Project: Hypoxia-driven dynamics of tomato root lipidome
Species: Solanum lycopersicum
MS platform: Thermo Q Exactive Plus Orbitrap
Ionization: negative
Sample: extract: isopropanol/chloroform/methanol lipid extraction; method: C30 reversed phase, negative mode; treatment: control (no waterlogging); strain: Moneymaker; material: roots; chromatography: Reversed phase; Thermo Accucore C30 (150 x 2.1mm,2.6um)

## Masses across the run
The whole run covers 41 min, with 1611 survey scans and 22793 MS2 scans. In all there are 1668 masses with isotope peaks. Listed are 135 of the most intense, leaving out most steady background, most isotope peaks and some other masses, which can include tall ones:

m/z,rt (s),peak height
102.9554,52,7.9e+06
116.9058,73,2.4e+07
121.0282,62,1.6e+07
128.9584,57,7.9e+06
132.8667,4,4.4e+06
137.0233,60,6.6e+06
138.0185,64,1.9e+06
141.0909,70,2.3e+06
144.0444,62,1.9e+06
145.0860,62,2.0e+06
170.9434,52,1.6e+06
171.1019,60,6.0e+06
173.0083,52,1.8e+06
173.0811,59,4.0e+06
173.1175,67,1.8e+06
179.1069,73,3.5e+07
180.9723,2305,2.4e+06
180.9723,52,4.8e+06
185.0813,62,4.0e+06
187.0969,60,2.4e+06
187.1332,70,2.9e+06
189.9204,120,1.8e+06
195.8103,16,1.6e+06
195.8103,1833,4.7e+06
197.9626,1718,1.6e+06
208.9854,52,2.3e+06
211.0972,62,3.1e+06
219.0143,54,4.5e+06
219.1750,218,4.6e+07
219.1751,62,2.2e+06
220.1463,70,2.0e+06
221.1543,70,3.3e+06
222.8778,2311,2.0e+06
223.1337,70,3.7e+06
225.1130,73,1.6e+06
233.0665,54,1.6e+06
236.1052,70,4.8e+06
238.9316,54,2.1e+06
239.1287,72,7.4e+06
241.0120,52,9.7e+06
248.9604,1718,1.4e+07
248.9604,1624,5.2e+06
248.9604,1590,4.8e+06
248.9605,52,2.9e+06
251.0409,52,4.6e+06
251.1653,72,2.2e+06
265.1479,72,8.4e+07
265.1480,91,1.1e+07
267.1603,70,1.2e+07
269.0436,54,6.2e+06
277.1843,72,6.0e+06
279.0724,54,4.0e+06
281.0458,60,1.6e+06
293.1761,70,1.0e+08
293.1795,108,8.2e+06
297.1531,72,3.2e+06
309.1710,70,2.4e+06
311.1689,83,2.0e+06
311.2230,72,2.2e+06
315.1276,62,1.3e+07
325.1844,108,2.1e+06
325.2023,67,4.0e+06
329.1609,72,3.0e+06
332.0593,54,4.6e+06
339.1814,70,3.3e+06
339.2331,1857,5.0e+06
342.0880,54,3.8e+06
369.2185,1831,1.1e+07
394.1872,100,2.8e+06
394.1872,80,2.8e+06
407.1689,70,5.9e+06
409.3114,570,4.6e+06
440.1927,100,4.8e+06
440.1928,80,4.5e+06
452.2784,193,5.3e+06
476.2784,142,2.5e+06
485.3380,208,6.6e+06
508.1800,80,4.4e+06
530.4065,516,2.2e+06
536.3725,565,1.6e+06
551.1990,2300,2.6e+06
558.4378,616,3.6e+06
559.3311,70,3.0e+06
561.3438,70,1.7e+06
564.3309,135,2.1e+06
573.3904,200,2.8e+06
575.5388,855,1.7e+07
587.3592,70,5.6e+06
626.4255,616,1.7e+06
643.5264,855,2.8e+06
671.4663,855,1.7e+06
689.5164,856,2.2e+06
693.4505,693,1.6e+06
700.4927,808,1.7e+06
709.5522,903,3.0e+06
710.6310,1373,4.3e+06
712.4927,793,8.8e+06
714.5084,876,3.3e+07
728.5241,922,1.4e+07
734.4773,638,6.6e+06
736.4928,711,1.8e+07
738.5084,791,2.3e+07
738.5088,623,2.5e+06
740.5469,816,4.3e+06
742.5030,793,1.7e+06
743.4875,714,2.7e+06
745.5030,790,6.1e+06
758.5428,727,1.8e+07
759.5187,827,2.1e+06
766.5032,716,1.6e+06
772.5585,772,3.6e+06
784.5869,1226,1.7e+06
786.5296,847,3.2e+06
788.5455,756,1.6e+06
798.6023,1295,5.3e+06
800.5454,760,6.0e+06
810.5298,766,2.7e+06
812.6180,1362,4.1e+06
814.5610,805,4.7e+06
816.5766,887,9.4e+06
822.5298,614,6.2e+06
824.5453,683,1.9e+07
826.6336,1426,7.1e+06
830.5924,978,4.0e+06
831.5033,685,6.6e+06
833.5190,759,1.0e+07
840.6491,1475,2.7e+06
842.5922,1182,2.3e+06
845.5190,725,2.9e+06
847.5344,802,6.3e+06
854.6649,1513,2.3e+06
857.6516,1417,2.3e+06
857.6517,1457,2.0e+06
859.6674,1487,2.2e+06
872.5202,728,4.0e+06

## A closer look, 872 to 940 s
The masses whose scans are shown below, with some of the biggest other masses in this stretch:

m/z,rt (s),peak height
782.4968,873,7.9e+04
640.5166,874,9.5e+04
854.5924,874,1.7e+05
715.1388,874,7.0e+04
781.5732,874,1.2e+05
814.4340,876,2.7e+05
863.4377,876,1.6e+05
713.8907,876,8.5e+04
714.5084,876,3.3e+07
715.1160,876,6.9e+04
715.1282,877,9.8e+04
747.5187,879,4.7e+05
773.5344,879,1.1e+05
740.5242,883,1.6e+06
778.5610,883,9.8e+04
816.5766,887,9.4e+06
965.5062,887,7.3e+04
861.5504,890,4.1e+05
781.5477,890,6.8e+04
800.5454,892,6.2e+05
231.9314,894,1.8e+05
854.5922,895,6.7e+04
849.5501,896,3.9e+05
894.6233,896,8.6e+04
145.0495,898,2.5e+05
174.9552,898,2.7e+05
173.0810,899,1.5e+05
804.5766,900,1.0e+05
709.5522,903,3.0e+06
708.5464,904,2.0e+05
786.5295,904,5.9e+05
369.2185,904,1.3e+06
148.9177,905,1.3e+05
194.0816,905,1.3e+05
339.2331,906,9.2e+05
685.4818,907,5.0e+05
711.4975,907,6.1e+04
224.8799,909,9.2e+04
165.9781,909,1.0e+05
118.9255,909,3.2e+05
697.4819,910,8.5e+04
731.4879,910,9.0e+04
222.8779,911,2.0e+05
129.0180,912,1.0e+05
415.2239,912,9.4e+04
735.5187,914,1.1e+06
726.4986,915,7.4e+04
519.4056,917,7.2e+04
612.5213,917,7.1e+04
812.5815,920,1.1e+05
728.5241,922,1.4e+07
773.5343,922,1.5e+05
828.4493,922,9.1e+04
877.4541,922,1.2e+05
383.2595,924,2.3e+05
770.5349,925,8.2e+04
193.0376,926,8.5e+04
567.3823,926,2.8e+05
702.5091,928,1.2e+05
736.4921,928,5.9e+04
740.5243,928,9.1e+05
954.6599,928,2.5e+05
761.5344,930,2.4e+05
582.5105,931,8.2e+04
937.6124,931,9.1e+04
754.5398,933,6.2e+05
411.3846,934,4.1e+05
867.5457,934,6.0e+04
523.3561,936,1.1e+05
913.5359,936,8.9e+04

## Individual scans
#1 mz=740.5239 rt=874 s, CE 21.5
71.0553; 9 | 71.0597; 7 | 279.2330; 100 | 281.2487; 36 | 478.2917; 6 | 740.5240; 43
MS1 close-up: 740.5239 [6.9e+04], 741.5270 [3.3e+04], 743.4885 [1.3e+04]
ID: Peaks explained: 281.2487 C18H33O2-, 279.2330 C18H31O2-. Likely formula C41H76NO8P ([M-H]-, ion C41H75NO8P-). Confidence 0.98. Likely class: Glycerophospholipids.

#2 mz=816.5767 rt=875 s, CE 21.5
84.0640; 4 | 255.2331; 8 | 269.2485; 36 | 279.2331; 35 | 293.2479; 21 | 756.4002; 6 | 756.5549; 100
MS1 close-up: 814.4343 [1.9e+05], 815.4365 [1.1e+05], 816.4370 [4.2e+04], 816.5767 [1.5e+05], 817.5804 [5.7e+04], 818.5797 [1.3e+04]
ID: Assigned product ions: 756.5549 C42H79NO8P-, 269.2485 C17H33O2-. Fragments are those of a phosphatidylcholine. Mass fits PC 17:0_18:2, C43H82NO8P, as [M+HCOO]-. Double-bond positions are not determined.

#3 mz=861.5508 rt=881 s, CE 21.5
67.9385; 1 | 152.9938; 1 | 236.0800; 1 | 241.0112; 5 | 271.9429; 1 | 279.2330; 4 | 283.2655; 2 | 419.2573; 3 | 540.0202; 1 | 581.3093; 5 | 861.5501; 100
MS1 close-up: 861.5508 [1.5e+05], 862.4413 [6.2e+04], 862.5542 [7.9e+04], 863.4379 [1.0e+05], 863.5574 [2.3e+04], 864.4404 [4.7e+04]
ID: Level 3: PI 18:0_18:2 | C45H83O13P | [M-H]-. Chain lengths come from the fragments; sn-positions and double-bond positions are open.

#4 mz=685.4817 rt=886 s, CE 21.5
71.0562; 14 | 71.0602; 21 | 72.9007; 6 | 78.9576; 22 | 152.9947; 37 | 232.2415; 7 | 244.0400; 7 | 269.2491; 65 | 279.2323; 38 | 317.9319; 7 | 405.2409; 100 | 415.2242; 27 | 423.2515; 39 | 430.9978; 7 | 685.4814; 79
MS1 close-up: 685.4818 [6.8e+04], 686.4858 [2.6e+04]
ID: Fragment formulas: 423.2515 C20H40O7P-, 405.2409 C20H38O6P-, 279.2323 C18H31O2-, 269.2491 C17H33O2-. Level 3: PA 17:0_18:2 | C38H71O8P | [M-H]-. Double-bond positions are not determined.

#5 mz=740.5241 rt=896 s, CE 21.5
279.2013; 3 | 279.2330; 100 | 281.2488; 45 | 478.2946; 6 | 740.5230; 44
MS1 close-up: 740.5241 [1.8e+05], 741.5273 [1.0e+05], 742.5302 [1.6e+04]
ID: Lipid: PE 18:1_18:2 (C41H76NO8P, [M-H]-). Chain lengths come from the fragments; sn-positions and double-bond positions are open.

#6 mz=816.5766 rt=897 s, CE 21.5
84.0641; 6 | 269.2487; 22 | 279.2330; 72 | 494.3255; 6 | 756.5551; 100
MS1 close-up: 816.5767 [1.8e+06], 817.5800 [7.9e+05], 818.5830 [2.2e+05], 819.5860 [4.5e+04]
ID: PC 17:0_18:2, C43H82NO8P, [M+HCOO]-; phosphatidylcholine by its class-specific fragments. Double-bond positions are not determined.

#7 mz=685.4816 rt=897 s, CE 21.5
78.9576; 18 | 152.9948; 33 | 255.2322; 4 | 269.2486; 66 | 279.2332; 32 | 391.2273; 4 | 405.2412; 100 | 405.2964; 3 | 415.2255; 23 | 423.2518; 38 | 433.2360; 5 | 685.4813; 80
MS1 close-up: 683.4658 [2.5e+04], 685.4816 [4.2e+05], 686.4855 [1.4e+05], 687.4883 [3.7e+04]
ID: PA 17:0_18:2, C38H71O8P, [M-H]-; phosphatidic acid by its class-specific fragments.

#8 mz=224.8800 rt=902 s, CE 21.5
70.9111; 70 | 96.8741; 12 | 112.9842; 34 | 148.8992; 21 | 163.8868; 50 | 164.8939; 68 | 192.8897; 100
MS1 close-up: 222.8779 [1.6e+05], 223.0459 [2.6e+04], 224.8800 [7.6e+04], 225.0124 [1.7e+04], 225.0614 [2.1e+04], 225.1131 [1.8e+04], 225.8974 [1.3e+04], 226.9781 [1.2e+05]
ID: Likely inorganic or metal-containing ion. Confidence 0.80.

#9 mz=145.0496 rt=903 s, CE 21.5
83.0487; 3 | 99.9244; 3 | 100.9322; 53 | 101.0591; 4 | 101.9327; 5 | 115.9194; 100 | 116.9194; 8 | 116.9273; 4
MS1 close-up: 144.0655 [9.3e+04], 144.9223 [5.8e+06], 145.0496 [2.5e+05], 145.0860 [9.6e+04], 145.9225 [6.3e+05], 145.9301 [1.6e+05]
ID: Likely inorganic or metal-containing ion. Confidence 0.80. The spectrum may be mixed.

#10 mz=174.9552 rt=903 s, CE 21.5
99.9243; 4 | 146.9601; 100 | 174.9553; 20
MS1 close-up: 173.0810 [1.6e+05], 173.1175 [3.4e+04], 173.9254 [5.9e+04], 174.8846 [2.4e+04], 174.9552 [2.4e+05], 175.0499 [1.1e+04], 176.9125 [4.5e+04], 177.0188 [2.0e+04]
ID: Likely inorganic or metal-containing ion. This scan alone may not settle the call. Confidence 0.78.

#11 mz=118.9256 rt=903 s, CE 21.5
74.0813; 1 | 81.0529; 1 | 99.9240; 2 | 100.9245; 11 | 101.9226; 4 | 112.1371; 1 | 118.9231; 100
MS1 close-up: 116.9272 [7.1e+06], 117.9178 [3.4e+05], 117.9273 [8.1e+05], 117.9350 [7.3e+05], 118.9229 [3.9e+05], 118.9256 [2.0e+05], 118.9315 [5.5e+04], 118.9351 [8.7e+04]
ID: Likely inorganic or metal-containing ion. Confidence 0.80. The spectrum may be mixed.

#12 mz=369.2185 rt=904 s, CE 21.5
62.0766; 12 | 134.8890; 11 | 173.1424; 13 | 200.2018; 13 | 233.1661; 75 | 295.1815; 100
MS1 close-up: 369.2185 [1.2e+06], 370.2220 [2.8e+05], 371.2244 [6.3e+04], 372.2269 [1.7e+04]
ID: Best ion formula, uncertain: C22H29N2O3-. This scan alone may not settle the call. Confidence 0.75.

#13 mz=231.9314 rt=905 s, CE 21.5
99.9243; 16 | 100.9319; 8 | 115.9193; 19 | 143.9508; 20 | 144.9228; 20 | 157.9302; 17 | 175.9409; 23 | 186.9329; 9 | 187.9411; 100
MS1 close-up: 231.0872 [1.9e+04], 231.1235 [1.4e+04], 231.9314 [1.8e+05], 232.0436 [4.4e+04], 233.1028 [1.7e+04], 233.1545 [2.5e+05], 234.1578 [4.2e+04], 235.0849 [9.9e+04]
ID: Likely inorganic or metal-containing ion. Confidence 0.80.

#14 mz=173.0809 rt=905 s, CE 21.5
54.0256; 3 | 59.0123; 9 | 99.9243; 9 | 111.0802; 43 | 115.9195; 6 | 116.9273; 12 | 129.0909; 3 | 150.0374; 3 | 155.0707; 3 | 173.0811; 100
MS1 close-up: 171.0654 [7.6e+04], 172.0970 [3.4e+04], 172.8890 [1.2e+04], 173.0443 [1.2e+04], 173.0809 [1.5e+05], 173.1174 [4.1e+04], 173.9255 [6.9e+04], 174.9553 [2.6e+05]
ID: Likely inorganic or metal-containing ion. This scan alone may not settle the call. Confidence 0.78.

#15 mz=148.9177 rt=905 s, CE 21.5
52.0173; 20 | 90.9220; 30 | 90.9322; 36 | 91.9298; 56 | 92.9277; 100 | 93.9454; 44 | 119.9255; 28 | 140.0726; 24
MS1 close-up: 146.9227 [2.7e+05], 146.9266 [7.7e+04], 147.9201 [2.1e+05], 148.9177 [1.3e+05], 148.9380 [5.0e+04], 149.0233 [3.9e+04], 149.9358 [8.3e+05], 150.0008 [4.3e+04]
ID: Likely inorganic or metal-containing ion. Confidence 0.80.

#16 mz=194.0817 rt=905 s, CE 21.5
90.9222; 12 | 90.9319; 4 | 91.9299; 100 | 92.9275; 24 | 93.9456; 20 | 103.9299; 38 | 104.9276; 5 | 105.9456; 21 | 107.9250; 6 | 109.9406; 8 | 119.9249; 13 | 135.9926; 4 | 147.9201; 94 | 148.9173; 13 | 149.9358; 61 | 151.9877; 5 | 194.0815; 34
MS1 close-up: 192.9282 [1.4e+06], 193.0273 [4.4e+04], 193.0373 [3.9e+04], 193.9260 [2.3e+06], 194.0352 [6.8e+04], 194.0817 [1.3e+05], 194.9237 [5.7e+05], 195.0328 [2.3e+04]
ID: Likely inorganic or metal-containing ion. Confidence 0.80. The spectrum may be mixed.

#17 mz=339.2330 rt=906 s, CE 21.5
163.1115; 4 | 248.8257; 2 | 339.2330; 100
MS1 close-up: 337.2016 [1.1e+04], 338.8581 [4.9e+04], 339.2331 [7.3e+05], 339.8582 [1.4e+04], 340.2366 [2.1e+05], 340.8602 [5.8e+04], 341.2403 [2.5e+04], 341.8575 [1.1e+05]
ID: Likely 2,2`-Methylenebis(6-tert-butyl-p-cresol), Cc1cc(Cc2cc(C)cc(C(C)(C)C)c2O)c(O)c(C(C)(C)C)c1 (C23H32O2, [M-H]-).

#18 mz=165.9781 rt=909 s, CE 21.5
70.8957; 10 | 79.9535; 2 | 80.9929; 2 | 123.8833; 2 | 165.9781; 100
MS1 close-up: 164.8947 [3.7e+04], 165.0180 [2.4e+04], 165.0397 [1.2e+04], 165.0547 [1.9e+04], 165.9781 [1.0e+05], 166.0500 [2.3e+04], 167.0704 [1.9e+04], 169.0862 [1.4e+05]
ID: Likely inorganic or metal-containing ion. Confidence 0.65.

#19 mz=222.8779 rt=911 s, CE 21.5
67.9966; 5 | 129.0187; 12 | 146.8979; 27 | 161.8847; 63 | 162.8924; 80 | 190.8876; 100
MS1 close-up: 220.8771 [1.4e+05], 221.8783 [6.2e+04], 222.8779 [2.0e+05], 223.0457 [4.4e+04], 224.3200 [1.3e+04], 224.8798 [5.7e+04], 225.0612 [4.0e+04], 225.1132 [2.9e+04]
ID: Likely inorganic or metal-containing ion. Confidence 0.80.

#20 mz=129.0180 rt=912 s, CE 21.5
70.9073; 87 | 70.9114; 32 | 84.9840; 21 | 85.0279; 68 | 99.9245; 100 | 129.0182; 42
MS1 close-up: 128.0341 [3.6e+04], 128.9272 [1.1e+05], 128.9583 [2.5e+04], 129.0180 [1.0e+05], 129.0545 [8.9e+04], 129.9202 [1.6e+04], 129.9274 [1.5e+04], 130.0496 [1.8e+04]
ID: Likely inorganic or metal-containing ion. Confidence 0.80. The spectrum may be mixed.

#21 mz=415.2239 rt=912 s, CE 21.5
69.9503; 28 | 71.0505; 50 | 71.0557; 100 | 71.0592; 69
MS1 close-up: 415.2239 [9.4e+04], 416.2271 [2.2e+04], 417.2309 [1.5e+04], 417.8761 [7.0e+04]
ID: Best ion formula, uncertain: C23H31N2O5-. This ion alone may not settle the call.

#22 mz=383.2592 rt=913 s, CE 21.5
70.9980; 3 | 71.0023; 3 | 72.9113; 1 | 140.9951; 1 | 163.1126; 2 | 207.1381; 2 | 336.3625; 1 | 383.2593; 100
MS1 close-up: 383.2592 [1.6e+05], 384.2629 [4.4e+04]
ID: Likely formula C25H36O3 ([M-H]-, ion C25H35O3-).

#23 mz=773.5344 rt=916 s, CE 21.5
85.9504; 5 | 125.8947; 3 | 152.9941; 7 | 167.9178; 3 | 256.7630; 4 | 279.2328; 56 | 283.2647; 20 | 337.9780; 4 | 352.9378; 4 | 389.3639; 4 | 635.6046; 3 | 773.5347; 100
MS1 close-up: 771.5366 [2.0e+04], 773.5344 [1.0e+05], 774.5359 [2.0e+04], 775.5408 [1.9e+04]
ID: Likely formula C42H79O10P ([M-H]-, ion C42H78O10P-). Confidence 0.98. Likely class: Glycerophospholipids.

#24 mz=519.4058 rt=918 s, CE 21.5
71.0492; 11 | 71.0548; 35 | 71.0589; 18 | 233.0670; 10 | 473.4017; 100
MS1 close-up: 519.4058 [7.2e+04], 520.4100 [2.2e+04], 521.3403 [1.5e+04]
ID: Ion formula C32H55O5-; adduct and structure open.

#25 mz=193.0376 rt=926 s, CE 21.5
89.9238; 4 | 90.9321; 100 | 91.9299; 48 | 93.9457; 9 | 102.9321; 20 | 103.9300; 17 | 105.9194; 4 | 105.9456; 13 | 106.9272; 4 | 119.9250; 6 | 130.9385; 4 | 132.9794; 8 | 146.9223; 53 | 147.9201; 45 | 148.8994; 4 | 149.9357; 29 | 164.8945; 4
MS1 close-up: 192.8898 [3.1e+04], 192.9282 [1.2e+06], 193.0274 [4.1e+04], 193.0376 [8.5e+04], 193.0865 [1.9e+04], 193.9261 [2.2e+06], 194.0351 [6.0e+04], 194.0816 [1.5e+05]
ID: Likely inorganic or metal-containing ion. Confidence 0.80. The spectrum may be mixed.

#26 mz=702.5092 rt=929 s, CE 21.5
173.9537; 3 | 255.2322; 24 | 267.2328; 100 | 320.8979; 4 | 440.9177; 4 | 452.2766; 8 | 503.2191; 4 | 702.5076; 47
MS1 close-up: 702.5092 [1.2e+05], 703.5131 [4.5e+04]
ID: Assigned ions: 267.2328 C17H31O2-, 255.2322 C16H31O2-. Likely formula C38H74NO8P ([M-H]-, ion C38H73NO8P-). Confidence 0.97. Likely class: Glycerophospholipids.

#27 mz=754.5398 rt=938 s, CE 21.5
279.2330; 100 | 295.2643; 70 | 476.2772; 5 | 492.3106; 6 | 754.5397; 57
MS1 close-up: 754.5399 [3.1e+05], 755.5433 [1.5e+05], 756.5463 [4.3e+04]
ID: Likely formula C42H78NO8P ([M-H]-, ion C42H77NO8P-). Confidence 0.98. Likely class: Glycerophospholipids.

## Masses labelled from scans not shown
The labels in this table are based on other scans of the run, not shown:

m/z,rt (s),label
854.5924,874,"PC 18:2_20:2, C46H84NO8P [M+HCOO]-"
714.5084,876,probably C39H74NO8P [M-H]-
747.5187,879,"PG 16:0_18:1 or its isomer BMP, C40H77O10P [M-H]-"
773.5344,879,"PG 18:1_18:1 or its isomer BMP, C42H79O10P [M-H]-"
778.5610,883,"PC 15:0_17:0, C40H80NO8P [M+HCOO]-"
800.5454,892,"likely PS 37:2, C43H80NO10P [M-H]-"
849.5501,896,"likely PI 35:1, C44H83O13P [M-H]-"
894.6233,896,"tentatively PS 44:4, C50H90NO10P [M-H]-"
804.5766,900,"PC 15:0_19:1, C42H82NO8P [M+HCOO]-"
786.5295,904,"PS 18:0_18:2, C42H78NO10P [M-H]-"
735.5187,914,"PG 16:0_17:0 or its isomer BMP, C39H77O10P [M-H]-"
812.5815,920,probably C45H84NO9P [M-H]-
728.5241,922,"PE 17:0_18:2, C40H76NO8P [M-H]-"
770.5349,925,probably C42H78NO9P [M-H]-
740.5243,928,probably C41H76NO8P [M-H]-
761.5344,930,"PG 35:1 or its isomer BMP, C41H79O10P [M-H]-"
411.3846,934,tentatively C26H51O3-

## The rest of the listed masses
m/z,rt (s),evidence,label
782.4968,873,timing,probably [M-H+HCOONa]- of the molecule that gives 714.5084 (C39H74NO8P)
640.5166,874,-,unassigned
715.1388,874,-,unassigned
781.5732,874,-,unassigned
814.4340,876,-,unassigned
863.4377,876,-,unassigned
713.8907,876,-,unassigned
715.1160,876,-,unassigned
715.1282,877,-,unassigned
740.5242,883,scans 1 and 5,"PE 18:1_18:2, C41H76NO8P [M-H]-"
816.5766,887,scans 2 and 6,"PC 17:0_18:2, C43H82NO8P [M+HCOO]-"
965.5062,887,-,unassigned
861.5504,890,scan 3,"PI 18:0_18:2, C45H83O13P [M-H]-"
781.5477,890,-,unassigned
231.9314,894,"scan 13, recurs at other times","probably an inorganic or metal-containing ion (perhaps background, or a peak's tail)"
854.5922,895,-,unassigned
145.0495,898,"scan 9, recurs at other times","probably an inorganic or metal-containing ion (perhaps background, or a peak's tail)"
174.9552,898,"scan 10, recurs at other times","probably an inorganic or metal-containing ion (perhaps background, or a peak's tail)"
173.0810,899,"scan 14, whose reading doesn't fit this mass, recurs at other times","unassigned (perhaps background, or a peak's tail)"
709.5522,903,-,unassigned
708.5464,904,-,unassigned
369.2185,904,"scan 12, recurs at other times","tentatively C22H29N2O3- (perhaps background, or a peak's tail)"
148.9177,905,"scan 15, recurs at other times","probably an inorganic or metal-containing ion (perhaps background, or a peak's tail)"
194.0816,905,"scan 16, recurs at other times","probably an inorganic or metal-containing ion (perhaps background, or a peak's tail)"
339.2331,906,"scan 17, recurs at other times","likely 2,2`-Methylenebis(6-tert-butyl-p-cresol), C23H32O2 [M-H]-, usually a lab contaminant (perhaps background, or a peak's tail)"
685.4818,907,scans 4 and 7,"PA 17:0_18:2, C38H71O8P [M-H]-"
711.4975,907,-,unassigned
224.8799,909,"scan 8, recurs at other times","probably an inorganic or metal-containing ion (perhaps background, or a peak's tail)"
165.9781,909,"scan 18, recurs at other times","probably an inorganic or metal-containing ion (perhaps background, or a peak's tail)"
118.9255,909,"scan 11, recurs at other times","probably an inorganic or metal-containing ion (perhaps background, or a peak's tail)"
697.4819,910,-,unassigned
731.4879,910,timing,probably [M+HCOO]- of the molecule that gives 685.4818 (PA 17:0_18:2)
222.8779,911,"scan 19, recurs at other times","probably an inorganic or metal-containing ion (perhaps background, or a peak's tail)"
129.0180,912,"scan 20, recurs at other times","probably an inorganic or metal-containing ion (perhaps background, or a peak's tail)"
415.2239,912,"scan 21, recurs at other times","tentatively C23H31N2O5- (perhaps background, or a peak's tail)"
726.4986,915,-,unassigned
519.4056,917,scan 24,probably C32H55O5-
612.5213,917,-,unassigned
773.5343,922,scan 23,probably C42H79O10P [M-H]-
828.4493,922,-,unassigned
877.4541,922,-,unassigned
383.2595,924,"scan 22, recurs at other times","probably C25H36O3 [M-H]- (perhaps background, or a peak's tail)"
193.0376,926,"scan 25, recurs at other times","probably an inorganic or metal-containing ion (perhaps background, or a peak's tail)"
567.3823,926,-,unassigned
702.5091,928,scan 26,probably C38H74NO8P [M-H]-
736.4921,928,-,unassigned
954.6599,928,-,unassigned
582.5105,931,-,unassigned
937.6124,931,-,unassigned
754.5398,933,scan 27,probably C42H78NO8P [M-H]-
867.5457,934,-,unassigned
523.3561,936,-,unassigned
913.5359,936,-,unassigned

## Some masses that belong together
- At 876 s, 2 masses probably come from one molecule, C39H74NO8P: 714.5084 [M-H]- and 782.4968 [M-H+HCOONa]-.
- At 907 s, 2 masses probably come from one molecule, PA 17:0_18:2 (C38H71O8P): 685.4818 [M-H]- and 731.4879 [M+HCOO]-.